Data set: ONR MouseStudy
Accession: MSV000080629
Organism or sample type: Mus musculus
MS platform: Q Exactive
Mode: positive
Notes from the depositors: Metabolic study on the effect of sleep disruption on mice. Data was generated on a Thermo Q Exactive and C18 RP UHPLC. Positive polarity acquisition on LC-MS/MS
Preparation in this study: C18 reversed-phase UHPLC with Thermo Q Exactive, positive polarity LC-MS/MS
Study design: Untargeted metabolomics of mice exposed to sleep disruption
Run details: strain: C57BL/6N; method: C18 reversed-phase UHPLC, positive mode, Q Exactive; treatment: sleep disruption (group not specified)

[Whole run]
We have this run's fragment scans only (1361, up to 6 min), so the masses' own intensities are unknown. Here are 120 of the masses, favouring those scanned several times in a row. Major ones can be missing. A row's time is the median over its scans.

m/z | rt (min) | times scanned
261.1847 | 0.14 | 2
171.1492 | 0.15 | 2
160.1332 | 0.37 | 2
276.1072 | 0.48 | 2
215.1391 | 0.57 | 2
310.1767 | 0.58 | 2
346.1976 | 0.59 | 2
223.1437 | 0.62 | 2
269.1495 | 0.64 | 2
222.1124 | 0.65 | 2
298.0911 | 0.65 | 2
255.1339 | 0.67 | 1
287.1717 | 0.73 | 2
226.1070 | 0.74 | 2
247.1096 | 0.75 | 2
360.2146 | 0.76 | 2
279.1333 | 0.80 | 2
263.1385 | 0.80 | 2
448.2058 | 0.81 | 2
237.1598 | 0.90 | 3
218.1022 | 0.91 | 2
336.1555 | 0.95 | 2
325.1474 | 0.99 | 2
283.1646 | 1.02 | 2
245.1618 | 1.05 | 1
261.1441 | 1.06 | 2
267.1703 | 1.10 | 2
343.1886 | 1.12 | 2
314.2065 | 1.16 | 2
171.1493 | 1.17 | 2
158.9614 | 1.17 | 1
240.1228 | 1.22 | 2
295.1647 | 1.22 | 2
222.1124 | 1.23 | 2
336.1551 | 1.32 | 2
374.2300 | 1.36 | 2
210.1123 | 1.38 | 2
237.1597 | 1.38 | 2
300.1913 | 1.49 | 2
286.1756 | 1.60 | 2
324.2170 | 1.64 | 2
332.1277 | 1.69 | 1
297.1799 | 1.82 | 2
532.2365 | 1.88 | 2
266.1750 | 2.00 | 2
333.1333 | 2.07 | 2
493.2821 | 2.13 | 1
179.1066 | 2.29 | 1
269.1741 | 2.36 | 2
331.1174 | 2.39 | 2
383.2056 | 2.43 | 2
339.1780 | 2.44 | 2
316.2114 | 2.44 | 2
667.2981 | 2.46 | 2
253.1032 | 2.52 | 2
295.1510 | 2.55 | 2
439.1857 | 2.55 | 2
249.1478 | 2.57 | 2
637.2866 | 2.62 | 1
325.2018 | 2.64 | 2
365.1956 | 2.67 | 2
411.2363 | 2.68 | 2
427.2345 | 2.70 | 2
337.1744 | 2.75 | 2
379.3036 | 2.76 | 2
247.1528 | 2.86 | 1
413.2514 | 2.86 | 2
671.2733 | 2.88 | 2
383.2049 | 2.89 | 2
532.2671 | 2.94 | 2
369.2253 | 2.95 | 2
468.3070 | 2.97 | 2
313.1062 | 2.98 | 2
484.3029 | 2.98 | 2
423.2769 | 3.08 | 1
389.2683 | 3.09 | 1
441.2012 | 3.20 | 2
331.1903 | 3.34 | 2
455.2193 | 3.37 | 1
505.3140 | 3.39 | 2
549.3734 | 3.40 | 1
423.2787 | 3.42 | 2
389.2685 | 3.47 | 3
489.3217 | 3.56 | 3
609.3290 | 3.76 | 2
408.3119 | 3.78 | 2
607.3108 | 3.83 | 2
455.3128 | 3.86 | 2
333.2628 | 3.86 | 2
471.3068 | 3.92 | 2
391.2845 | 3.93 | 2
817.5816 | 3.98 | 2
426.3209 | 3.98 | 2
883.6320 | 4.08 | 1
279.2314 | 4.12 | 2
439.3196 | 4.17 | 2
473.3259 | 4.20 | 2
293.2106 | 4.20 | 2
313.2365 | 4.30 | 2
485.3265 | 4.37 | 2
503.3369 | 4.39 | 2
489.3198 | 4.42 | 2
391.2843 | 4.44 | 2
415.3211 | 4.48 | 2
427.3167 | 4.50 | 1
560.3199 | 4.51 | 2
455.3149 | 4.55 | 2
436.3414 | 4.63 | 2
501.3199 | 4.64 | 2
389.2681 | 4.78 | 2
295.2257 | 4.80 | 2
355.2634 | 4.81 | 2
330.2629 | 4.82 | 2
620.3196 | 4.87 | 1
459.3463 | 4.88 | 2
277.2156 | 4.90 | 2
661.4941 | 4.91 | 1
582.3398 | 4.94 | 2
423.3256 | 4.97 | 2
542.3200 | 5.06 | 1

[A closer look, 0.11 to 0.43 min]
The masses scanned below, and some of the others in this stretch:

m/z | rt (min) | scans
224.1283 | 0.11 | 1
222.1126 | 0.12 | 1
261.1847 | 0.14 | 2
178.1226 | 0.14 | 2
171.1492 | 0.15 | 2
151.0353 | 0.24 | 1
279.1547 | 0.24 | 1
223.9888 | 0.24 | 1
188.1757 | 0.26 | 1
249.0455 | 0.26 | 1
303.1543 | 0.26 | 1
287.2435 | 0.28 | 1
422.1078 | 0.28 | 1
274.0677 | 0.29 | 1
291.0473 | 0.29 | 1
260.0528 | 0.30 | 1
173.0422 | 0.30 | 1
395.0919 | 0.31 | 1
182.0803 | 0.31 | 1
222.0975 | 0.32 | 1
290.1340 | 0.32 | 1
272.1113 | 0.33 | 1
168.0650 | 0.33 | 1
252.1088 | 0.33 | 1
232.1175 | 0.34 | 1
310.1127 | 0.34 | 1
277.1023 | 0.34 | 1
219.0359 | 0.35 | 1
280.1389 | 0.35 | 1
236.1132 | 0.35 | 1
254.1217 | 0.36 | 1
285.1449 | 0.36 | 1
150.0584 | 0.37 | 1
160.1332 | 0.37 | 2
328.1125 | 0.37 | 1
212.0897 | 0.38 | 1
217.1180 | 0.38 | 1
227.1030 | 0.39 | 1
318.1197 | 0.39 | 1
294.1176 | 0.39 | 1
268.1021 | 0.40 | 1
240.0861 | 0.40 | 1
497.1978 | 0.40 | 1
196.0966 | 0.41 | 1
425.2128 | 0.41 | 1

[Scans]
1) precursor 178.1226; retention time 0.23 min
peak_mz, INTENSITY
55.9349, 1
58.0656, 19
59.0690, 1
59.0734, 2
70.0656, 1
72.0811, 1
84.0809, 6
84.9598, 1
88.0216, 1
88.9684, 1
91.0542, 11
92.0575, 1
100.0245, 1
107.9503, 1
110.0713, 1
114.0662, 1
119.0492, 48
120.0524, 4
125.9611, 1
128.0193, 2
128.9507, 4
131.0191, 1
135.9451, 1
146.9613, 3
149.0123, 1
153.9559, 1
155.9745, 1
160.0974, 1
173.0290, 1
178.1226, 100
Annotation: Ion formula C11H16NO+; adduct and structure open. Confidence 1.00.
Fragment ions: 178.1226: C11H16NO+ (precursor) | 119.0492: C8H7O+ (C3H9N lost) | 91.0542: C7H7+ (C4H9NO lost) | 84.0809: C5H10N+ (C6H6O lost) | 58.0656: C3H8N+ (C8H8O lost)
Candidates for C11H16NO [M]+, with the chance of each: (3-formylphenyl)methyl-trimethylazanium, C[N+](C)(C)Cc1cccc(C=O)c1 0.34 | (2-formylphenyl)methyl-trimethylazanium, C[N+](C)(C)Cc1ccccc1C=O 0.27 | trimethyl(phenacyl)azanium, C[N+](C)(C)CC(=O)c1ccccc1 0.16 | (4-formylphenyl)methyl-trimethylazanium, C[N+](C)(C)Cc1ccc(C=O)cc1 0.04 | something else 0.19

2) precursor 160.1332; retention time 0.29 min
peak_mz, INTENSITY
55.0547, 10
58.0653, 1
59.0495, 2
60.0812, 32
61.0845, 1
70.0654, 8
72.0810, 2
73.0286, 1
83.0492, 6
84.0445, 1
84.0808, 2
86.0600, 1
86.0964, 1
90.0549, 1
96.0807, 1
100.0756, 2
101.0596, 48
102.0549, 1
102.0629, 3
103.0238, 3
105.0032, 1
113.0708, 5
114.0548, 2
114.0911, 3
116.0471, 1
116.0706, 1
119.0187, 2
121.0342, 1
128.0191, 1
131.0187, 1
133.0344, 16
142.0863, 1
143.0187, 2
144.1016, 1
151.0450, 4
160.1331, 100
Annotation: Ion formula C8H18NO2+; adduct and structure open. Confidence 1.00.
Fragment ions: 160.1331: C8H18NO2+ (precursor) | 114.0911: C6H12NO+ (C2H6O lost) | 101.0596: C5H9O2+ (C3H9N lost) | 84.0808: C5H10N+ (C3H8O2 lost) | 83.0492: C5H7O+ | 72.0810: C4H10N+ (C4H8O2 lost) | 70.0654: C4H8N+ (C4H10O2 lost) | 60.0812: C3H10N+ (C5H8O2 lost) | 55.0547: C4H7+ (C4H11NO2 lost)

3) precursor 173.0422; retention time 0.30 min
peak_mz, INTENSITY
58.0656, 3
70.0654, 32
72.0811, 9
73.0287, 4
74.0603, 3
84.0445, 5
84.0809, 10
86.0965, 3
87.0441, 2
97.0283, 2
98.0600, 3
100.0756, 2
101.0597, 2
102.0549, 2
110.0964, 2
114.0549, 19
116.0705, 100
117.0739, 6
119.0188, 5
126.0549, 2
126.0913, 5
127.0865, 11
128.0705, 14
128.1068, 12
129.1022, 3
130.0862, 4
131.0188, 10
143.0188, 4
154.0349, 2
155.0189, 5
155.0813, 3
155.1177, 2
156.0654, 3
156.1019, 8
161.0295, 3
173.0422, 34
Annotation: No confident formula. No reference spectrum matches.

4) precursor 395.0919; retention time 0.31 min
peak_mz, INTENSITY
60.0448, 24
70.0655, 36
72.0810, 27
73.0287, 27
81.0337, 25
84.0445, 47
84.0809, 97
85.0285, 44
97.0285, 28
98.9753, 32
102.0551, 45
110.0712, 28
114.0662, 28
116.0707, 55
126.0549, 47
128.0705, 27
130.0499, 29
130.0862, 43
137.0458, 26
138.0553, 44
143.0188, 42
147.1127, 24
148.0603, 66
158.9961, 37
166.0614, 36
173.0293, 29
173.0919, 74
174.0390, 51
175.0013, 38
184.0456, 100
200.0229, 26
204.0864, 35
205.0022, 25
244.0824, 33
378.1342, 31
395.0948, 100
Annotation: Fragments with one fitting formula: 173.0919 C7H13N2O3+, 147.1127 C6H15N2O2+, 138.0553 C7H8NO2+, 130.0499 C5H8NO3+, 116.0707 C5H10NO2+, 114.0662 C4H8N3O+, 110.0712 C5H8N3+, 102.0551 C4H8NO2+, 97.0285 C5H5O2+, 85.0285 C4H5O2+, 84.0809 C5H10N+, 84.0445 C4H6NO+, 81.0337 C5H5O+, 73.0287 C3H5O2+, 72.0810 C4H10N+, 70.0655 C4H8N+, 60.0448 C2H6NO+. Candidate ion formulas, none certain: C17H19N2O7S+ 0.11. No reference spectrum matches.

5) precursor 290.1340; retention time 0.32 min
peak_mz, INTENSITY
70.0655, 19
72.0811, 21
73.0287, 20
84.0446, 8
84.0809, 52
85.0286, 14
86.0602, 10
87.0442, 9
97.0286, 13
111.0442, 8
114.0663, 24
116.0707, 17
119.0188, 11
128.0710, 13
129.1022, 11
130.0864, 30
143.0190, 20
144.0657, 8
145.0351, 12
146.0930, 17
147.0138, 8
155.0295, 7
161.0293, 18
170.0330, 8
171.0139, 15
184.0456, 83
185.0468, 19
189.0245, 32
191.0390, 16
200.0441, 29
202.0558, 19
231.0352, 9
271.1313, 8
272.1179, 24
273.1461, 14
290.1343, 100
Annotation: Ion formula probably C11H20N3O6+. This scan alone may not settle the call.

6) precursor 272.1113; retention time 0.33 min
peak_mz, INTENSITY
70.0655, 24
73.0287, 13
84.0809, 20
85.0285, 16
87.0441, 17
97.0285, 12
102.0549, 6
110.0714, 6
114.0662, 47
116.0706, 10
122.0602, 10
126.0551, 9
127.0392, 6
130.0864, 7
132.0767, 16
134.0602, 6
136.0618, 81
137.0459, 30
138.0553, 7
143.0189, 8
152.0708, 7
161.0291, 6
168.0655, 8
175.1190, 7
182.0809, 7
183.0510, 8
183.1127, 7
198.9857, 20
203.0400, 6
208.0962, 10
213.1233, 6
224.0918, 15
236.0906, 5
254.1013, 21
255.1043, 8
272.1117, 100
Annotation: Ion formula probably C10H19NNaO6+. Another ion of the same compound would help confirm this.

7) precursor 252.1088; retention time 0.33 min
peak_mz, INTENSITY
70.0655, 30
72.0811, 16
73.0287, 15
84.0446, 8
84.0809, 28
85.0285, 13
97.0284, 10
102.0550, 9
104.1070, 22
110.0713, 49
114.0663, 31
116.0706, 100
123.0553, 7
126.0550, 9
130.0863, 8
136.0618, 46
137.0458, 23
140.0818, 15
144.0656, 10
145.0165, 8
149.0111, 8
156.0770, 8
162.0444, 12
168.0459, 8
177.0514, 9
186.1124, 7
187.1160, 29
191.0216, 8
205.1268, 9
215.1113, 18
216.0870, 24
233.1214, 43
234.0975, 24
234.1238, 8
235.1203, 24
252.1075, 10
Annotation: Ion formula probably C10H14N5O3+. Confidence 0.66.
Fragment ions: 252.1075: C10H14N5O3+ (precursor) | 234.0975: C10H12N5O2+ (H2O lost) | 216.0870: C10H10N5O+ (2 H2O lost) | 156.0770: C6H10N3O2+ (C4H4N2O lost) | 144.0656: C6H10NO3+ (C4H4N4 lost) | 140.0818: C6H10N3O+ (C4H4N2O2 lost) | 137.0458: C5H5N4O+ (C5H9NO2 lost) | 136.0618: C5H6N5+ (C5H8O3 lost) | 130.0863: C6H12NO2+ (C4H2N4O lost) | 126.0550: C6H8NO2+ (C4H6N4O lost) | 123.0553: C6H7N2O+ (C4H7N3O2 lost) | 116.0706: C5H10NO2+ (C5H4N4O lost) | 114.0663: C4H8N3O+ (C6H6N2O2 lost) | 110.0713: C5H8N3+ (C5H6N2O3 lost) | 102.0550: C4H8NO2+ (C6H6N4O lost) | 97.0284: C5H5O2+ (C5H9N5O lost) | 85.0285: C4H5O2+ (C6H9N5O lost) | 84.0809: C5H10N+ (C5H4N4O3 lost) | 84.0446: C4H6NO+ (C6H8N4O2 lost) | 73.0287: C3H5O2+ (C7H9N5O lost) | 72.0811: C4H10N+ (C6H4N4O3 lost) | 70.0655: C4H8N+ (C6H6N4O3 lost)
Candidates for C10H13N5O3 [M+H]+, with the chance of each: cordycepin, Nc1ncnc2c1ncn2C1OC(CO)CC1O 0.10 | NC1CC(n2cnc3c(=O)[nH]cnc32)OC1CO 0.03 | something else 0.87

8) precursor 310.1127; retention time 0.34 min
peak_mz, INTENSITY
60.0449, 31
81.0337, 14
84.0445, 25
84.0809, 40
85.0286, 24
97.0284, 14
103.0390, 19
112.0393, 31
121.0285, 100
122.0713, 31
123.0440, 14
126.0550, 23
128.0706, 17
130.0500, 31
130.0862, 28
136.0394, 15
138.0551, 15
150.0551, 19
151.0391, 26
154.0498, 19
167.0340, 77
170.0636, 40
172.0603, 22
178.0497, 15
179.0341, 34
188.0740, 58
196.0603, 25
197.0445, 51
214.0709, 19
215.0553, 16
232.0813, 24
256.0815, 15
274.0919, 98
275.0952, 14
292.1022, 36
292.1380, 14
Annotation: Ion C11H20NO9+, likely [M+H]+ of C11H19NO9; structure open. This scan alone may not settle the call. Confidence 0.89.
Fragment ions: 292.1022: C11H18NO8+ (H2O lost) | 274.0919: C11H16NO7+ (2 H2O lost) | 256.0815: C11H14NO6+ (3 H2O lost) | 232.0813: C9H14NO6+ (C2H6O3 lost) | 215.0553: C9H11O6+ | 214.0709: C9H12NO5+ | 197.0445: C9H9O5+ | 196.0603: C9H10NO4+ | 179.0341: C9H7O4+ | 178.0497: C9H8NO3+ | 172.0603: C7H10NO4+ (C4H10O5 lost) | 167.0340: C8H7O4+ | 154.0498: C7H8NO3+ | 151.0391: C8H7O3+ | 150.0551: C8H8NO2+ | 138.0551: C7H8NO2+ | 136.0394: C7H6NO2+ | 130.0862: C6H12NO2+ (C5H8O7 lost) | 130.0500: C5H8NO3+ (C6H12O6 lost) | 128.0706: C6H10NO2+ (C5H10O7 lost) | 126.0550: C6H8NO2+ (C5H12O7 lost) | 123.0440: C7H7O2+ | 121.0285: C7H5O2+ | 112.0393: C5H6NO2+ (C6H14O7 lost) | 103.0390: C4H7O3+ | 97.0284: C5H5O2+ | 85.0286: C4H5O2+ | 84.0809: C5H10N+ | 84.0445: C4H6NO+ | 81.0337: C5H5O+ | 60.0449: C2H6NO+

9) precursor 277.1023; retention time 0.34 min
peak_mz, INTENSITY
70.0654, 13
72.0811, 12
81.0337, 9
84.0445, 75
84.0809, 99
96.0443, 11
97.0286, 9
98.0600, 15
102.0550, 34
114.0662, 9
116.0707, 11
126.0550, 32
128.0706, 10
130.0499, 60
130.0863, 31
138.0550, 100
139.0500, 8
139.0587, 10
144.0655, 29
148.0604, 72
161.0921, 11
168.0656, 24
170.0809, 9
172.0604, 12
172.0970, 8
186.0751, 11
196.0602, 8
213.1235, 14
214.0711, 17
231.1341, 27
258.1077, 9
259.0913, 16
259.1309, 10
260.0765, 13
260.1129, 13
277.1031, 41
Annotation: Tentatively .gamma.-Glutamyl-L-glutamic Acid, NC(CCC(=O)NC(CCC(=O)O)C(=O)O)C(=O)O or a related isomer (C10H16N2O7, [M+H]+). Confidence 0.69. Likely class: Carboxylic acids and derivatives.
Fragment ions: 277.1031: C10H17N2O7+ (precursor) | 260.0765: C10H14NO7+ (NH3 lost) | 259.0913: C10H15N2O6+ (H2O lost) | 214.0711: C9H12NO5+ (CH5NO2 lost) | 196.0602: C9H10NO4+ | 186.0751: C8H12NO4+ (C2H5NO3 lost) | 172.0970: C8H14NO3+ (C2H3NO4 lost) | 172.0604: C7H10NO4+ (C3H7NO3 lost) | 170.0809: C8H12NO3+ (C2H5NO4 lost) | 168.0656: C8H10NO3+ (C2H7NO4 lost) | 161.0921: C6H13N2O3+ (C4H4O4 lost) | 148.0604: C5H10NO4+ (C5H7NO3 lost) | 144.0655: C6H10NO3+ (C4H7NO4 lost) | 139.0500: C6H7N2O2+ (C4H10O5 lost) | 138.0550: C7H8NO2+ (C3H9NO5 lost) | 130.0863: C6H12NO2+ (C4H5NO5 lost) | 130.0499: C5H8NO3+ (C5H9NO4 lost) | 128.0706: C6H10NO2+ (C4H7NO5 lost) | 126.0550: C6H8NO2+ (C4H9NO5 lost) | 116.0707: C5H10NO2+ (C5H7NO5 lost) | 102.0550: C4H8NO2+ (C6H9NO5 lost) | 98.0600: C5H8NO+ (C5H9NO6 lost) | 97.0286: C5H5O2+ (C5H12N2O5 lost) | 96.0443: C5H6NO+ (C5H11NO6 lost) | 84.0809: C5H10N+ (C5H7NO7 lost) | 84.0445: C4H6NO+ (C6H11NO6 lost) | 81.0337: C5H5O+ (C5H12N2O6 lost) | 72.0811: C4H10N+ | 70.0654: C4H8N+
Candidates for C10H16N2O7 [M+H]+, with the chance of each: .gamma.-Glutamyl-L-glutamic Acid, NC(CCC(=O)NC(CCC(=O)O)C(=O)O)C(=O)O 0.36 | Glu-glu, NC(CCC(=O)O)C(=O)NC(CCC(=O)O)C(=O)O 0.06 | 2-[(4-amino-1-carboxy-4-oxobutyl)amino]pentanedioic acid, NC(=O)CCC(NC(CCC(=O)O)C(=O)O)C(=O)O 0.04 | something else 0.54

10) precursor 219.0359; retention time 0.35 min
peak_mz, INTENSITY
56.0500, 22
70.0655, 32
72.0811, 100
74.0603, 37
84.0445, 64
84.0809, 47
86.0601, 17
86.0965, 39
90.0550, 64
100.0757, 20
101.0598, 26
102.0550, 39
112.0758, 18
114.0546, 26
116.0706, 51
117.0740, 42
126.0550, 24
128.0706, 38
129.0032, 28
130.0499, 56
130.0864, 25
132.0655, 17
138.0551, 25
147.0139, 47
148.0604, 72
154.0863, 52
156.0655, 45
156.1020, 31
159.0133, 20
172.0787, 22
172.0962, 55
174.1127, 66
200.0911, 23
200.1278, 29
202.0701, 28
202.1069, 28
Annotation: Fragments with one fitting formula: 138.0551 C7H8NO2+, 126.0550 C6H8NO2+, 84.0445 C4H6NO+. No confident formula. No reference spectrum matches.

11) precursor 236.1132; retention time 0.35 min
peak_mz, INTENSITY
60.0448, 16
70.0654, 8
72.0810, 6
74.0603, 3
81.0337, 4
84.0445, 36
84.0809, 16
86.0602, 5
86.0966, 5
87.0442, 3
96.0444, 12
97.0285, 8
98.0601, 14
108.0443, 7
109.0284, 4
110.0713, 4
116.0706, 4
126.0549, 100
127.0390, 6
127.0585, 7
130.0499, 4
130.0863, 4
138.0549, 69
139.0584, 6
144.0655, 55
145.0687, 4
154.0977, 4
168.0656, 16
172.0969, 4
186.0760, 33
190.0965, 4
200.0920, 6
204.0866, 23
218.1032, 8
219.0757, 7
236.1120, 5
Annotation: Likely Methyl 2-acetamido-2-deoxy-glucopyranoside, COC1OC(CO)C(O)C(O)C1NC(C)=O or a close isomer (C9H17NO6, [M+H]+). Confidence 0.82. Likely class: Organooxygen compounds.
Fragment ions: 236.1120: C9H18NO6+ (precursor) | 218.1032: C9H16NO5+ (H2O lost) | 204.0866: C8H14NO5+ (CH4O lost) | 200.0920: C9H14NO4+ (2 H2O lost) | 186.0760: C8H12NO4+ | 172.0969: C8H14NO3+ (CH2O2 + H2O lost) | 168.0656: C8H10NO3+ | 144.0655: C6H10NO3+ (C3H8O3 lost) | 138.0549: C7H8NO2+ | 127.0390: C6H7O3+ | 126.0549: C6H8NO2+ | 109.0284: C6H5O2+ | 108.0443: C6H6NO+ | 98.0601: C5H8NO+ (C4H10O5 lost) | 97.0285: C5H5O2+ | 96.0444: C5H6NO+ | 86.0966: C5H12N+ (C4H6O6 lost) | 86.0602: C4H8NO+ (C5H10O5 lost) | 84.0809: C5H10N+ (C4H8O6 lost) | 84.0445: C4H6NO+ (C5H12O5 lost) | 72.0810: C4H10N+ (C5H8O6 lost) | 70.0654: C4H8N+ (C5H10O6 lost) | 60.0448: C2H6NO+ (C7H12O5 lost)
Candidates for C9H17NO6 [M+H]+, with the chance of each: Methyl 2-acetamido-2-deoxy-glucopyranoside, COC1OC(CO)C(O)C(O)C1NC(C)=O 0.29 | COC1OC(CO)C(O)C(NC(C)=O)C1O 0.04 | COC1OC(C(O)CO)C(O)C1NC(C)=O 0.03 | something else 0.64

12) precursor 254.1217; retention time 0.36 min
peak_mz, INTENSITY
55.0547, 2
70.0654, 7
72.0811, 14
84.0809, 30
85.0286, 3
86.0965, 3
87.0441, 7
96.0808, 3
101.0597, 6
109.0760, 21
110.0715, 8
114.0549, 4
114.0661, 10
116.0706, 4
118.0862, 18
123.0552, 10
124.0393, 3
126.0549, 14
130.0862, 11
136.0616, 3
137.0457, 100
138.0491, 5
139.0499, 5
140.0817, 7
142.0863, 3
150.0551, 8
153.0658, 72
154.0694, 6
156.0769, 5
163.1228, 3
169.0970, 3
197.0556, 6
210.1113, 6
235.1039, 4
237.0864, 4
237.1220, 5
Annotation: Fragments with one fitting formula: 140.0817 C6H10N3O+, 118.0862 C5H12NO2+, 114.0661 C4H8N3O+, 101.0597 C5H9O2+, 87.0441 C4H7O2+, 84.0809 C5H10N+, 72.0811 C4H10N+, 70.0654 C4H8N+. No confident formula. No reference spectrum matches.

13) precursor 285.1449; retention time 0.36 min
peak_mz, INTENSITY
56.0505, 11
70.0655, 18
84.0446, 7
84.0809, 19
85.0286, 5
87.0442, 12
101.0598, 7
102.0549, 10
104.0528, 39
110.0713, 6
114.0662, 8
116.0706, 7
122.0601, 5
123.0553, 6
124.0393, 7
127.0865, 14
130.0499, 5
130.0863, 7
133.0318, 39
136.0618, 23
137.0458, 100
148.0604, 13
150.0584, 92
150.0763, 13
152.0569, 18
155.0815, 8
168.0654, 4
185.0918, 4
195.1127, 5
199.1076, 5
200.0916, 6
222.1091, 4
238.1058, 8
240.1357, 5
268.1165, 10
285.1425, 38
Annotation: Ion formula probably C13H21N2O5+. This scan alone may not settle the call.

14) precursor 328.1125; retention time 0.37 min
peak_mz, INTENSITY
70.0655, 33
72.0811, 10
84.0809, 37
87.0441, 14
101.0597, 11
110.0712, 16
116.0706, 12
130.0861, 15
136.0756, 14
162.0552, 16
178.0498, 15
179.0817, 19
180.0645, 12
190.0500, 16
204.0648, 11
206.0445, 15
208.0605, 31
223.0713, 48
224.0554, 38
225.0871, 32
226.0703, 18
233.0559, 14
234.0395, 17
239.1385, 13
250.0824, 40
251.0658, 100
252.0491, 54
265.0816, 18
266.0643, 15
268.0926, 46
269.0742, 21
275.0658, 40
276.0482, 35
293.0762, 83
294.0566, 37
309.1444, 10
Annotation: Likely metal adduct ion. Confidence 0.56.

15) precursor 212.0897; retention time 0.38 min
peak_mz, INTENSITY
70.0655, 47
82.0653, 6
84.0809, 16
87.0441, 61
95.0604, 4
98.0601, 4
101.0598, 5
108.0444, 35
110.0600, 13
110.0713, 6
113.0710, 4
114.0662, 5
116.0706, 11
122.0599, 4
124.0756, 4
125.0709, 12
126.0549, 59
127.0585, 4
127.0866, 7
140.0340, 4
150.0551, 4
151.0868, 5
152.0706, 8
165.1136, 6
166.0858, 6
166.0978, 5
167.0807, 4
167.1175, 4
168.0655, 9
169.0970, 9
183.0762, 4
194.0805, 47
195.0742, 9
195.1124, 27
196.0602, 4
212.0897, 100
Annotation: Ion C8H15NNaO4+, likely [M+Na]+ of C8H15NO4; structure open. Another ion of the same compound would help confirm this. Confidence 0.79.
Fragment ions: 212.0897: C8H15NNaO4+ (precursor) | 152.0706: C8H10NO2+ | 126.0549: C6H8NO2+ | 124.0756: C7H10NO+ | 122.0599: C7H8NO+ | 116.0706: C5H10NO2+ (C3H5NaO2 lost) | 110.0600: C6H8NO+ | 108.0444: C6H6NO+ | 101.0598: C5H9O2+ (C3H6NNaO2 lost) | 98.0601: C5H8NO+ (C3H7NaO3 lost) | 87.0441: C4H7O2+ (C4H8NNaO2 lost) | 84.0809: C5H10N+ (C3H5NaO4 lost) | 82.0653: C5H8N+ (C3H7NaO4 lost) | 70.0655: C4H8N+ (C4H7NaO4 lost)

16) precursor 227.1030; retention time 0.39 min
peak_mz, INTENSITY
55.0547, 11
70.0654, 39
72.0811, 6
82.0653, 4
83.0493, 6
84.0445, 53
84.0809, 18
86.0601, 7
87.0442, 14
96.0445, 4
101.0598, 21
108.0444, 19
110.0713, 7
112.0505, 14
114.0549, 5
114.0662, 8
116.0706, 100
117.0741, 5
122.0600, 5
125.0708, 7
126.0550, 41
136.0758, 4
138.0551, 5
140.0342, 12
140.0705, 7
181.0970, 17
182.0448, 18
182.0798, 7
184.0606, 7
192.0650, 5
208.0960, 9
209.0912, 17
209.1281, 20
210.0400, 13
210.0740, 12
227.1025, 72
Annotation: Ion C10H15N2O4+, likely [M+H]+ of C10H14N2O4; structure open. Confidence 0.80.
Fragment ions: 227.1025: C10H15N2O4+ (precursor) | 209.0912: C10H13N2O3+ (H2O lost) | 192.0650: C10H10NO3+ (H2O + NH3 lost) | 184.0606: C8H10NO4+ (C2H5N lost) | 182.0448: C8H8NO4+ (C2H7N lost) | 181.0970: C9H13N2O2+ (CH2O2 lost) | 140.0705: C7H10NO2+ (C3H5NO2 lost) | 140.0342: C6H6NO3+ (C4H9NO lost) | 138.0551: C7H8NO2+ (C3H7NO2 lost) | 136.0758: C8H10NO+ (C2H5NO3 lost) | 126.0550: C6H8NO2+ (C4H7NO2 lost) | 125.0708: C6H9N2O+ (C4H6O3 lost) | 122.0600: C7H8NO+ (C3H7NO3 lost) | 116.0706: C5H10NO2+ (C5H5NO2 lost) | 114.0549: C5H8NO2+ (C5H7NO2 lost) | 108.0444: C6H6NO+ (C4H9NO3 lost) | 101.0598: C5H9O2+ (C5H6N2O2 lost) | 96.0445: C5H6NO+ (C5H9NO3 lost) | 87.0442: C4H7O2+ (C6H8N2O2 lost) | 86.0601: C4H8NO+ (C6H7NO3 lost) | 84.0809: C5H10N+ (C5H5NO4 lost) | 84.0445: C4H6NO+ (C6H9NO3 lost) | 83.0493: C5H7O+ (C5H8N2O3 lost) | 82.0653: C5H8N+ (C5H7NO4 lost) | 72.0811: C4H10N+ (C6H5NO4 lost) | 70.0654: C4H8N+ (C6H7NO4 lost) | 55.0547: C4H7+ (C6H8N2O4 lost)

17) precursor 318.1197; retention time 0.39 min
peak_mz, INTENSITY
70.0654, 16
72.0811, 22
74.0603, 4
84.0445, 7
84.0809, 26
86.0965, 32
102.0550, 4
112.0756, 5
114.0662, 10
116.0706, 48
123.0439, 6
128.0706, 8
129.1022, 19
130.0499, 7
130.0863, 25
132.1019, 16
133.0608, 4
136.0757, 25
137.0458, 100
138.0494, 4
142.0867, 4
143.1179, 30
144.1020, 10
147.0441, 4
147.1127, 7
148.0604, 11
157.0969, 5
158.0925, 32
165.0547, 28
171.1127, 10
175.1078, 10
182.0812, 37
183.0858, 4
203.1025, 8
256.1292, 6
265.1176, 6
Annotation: Fragments with one fitting formula: 147.1127 C6H15N2O2+, 144.1020 C7H14NO2+, 130.0863 C6H12NO2+, 130.0499 C5H8NO3+, 116.0706 C5H10NO2+, 114.0662 C4H8N3O+, 86.0965 C5H12N+, 84.0809 C5H10N+, 84.0445 C4H6NO+, 72.0811 C4H10N+, 70.0654 C4H8N+. Candidate ion formulas, none certain: C14H16N5O4+ 0.45. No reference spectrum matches.

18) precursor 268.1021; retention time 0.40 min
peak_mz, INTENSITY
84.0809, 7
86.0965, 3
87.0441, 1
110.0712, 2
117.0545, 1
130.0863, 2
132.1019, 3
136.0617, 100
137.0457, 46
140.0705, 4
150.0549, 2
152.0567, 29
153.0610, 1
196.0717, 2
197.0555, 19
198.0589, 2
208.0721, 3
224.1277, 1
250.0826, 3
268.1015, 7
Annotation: [M+H]+ of C10H13N5O4, probably Adenosine, Nc1ncnc2c1ncn2C1OC(CO)C(O)C1O. Confidence 0.72.
Fragment ions: 268.1015: C10H14N5O4+ (precursor) | 197.0555: C8H9N2O4+ (C2H5N3 lost) | 152.0567: C5H6N5O+ (C5H8O3 lost) | 140.0705: C7H10NO2+ (C3H4N4O2 lost) | 137.0457: C5H5N4O+ (C5H9NO3 lost) | 136.0617: C5H6N5+ protonated adenine | 84.0809: C5H10N+ (C5H4N4O4 lost)
Candidates for C10H13N5O4 [M+H]+, with the chance of each: Adenosine, Nc1ncnc2c1ncn2C1OC(CO)C(O)C1O 0.72 | something else 0.28

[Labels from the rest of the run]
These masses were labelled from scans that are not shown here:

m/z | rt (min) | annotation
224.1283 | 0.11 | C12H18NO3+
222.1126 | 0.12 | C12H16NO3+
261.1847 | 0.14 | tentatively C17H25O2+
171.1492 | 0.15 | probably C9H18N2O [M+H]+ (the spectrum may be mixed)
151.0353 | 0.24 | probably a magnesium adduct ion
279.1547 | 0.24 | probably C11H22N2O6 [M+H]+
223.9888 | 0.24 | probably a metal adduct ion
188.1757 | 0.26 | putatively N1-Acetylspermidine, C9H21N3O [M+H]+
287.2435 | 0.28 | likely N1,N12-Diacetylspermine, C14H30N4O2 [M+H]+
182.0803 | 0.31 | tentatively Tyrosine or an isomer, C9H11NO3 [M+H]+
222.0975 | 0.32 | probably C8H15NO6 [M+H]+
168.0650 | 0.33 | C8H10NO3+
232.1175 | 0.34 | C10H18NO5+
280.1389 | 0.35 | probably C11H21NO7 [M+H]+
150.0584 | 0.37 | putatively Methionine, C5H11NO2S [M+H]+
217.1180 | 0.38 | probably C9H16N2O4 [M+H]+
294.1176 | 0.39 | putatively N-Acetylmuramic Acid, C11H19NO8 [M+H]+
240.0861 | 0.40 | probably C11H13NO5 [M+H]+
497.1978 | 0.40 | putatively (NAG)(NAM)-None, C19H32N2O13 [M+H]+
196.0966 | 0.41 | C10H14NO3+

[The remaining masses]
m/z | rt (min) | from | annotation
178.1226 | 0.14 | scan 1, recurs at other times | C11H16NO+ (perhaps background, or a peak's tail)
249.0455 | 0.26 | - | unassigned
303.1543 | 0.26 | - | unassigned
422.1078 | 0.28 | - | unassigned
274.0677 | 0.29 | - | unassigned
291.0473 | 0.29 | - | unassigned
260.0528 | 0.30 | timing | probably [M+K]+ of the molecule that gives 222.0975 (C8H15NO6)
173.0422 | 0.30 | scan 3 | unassigned
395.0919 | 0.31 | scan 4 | unassigned
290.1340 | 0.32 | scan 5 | tentatively C11H20N3O6+
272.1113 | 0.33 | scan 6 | tentatively C10H19NNaO6+
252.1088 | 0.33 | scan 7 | tentatively C10H14N5O3+
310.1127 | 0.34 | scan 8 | probably C11H19NO9 [M+H]+
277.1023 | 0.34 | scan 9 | tentatively .gamma.-Glutamyl-L-glutamic Acid or an isomer, C10H16N2O7 [M+H]+
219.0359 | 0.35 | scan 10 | unassigned
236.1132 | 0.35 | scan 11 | likely Methyl 2-acetamido-2-deoxy-glucopyranoside or an isomer, C9H17NO6 [M+H]+
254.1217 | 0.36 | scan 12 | unassigned
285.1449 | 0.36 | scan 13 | tentatively C13H21N2O5+
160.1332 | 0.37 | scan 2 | C8H18NO2+
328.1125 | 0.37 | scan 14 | probably a metal adduct ion
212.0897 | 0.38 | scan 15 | probably C8H15NO4 [M+Na]+
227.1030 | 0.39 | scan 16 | probably C10H14N2O4 [M+H]+
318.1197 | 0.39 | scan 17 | unassigned
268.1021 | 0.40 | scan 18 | likely Adenosine, C10H13N5O4 [M+H]+
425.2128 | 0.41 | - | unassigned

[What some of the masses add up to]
- At 0.32 min, 2 masses probably come from one molecule, C8H15NO6: 222.0975 [M+H]+ and 260.0528 [M+K]+.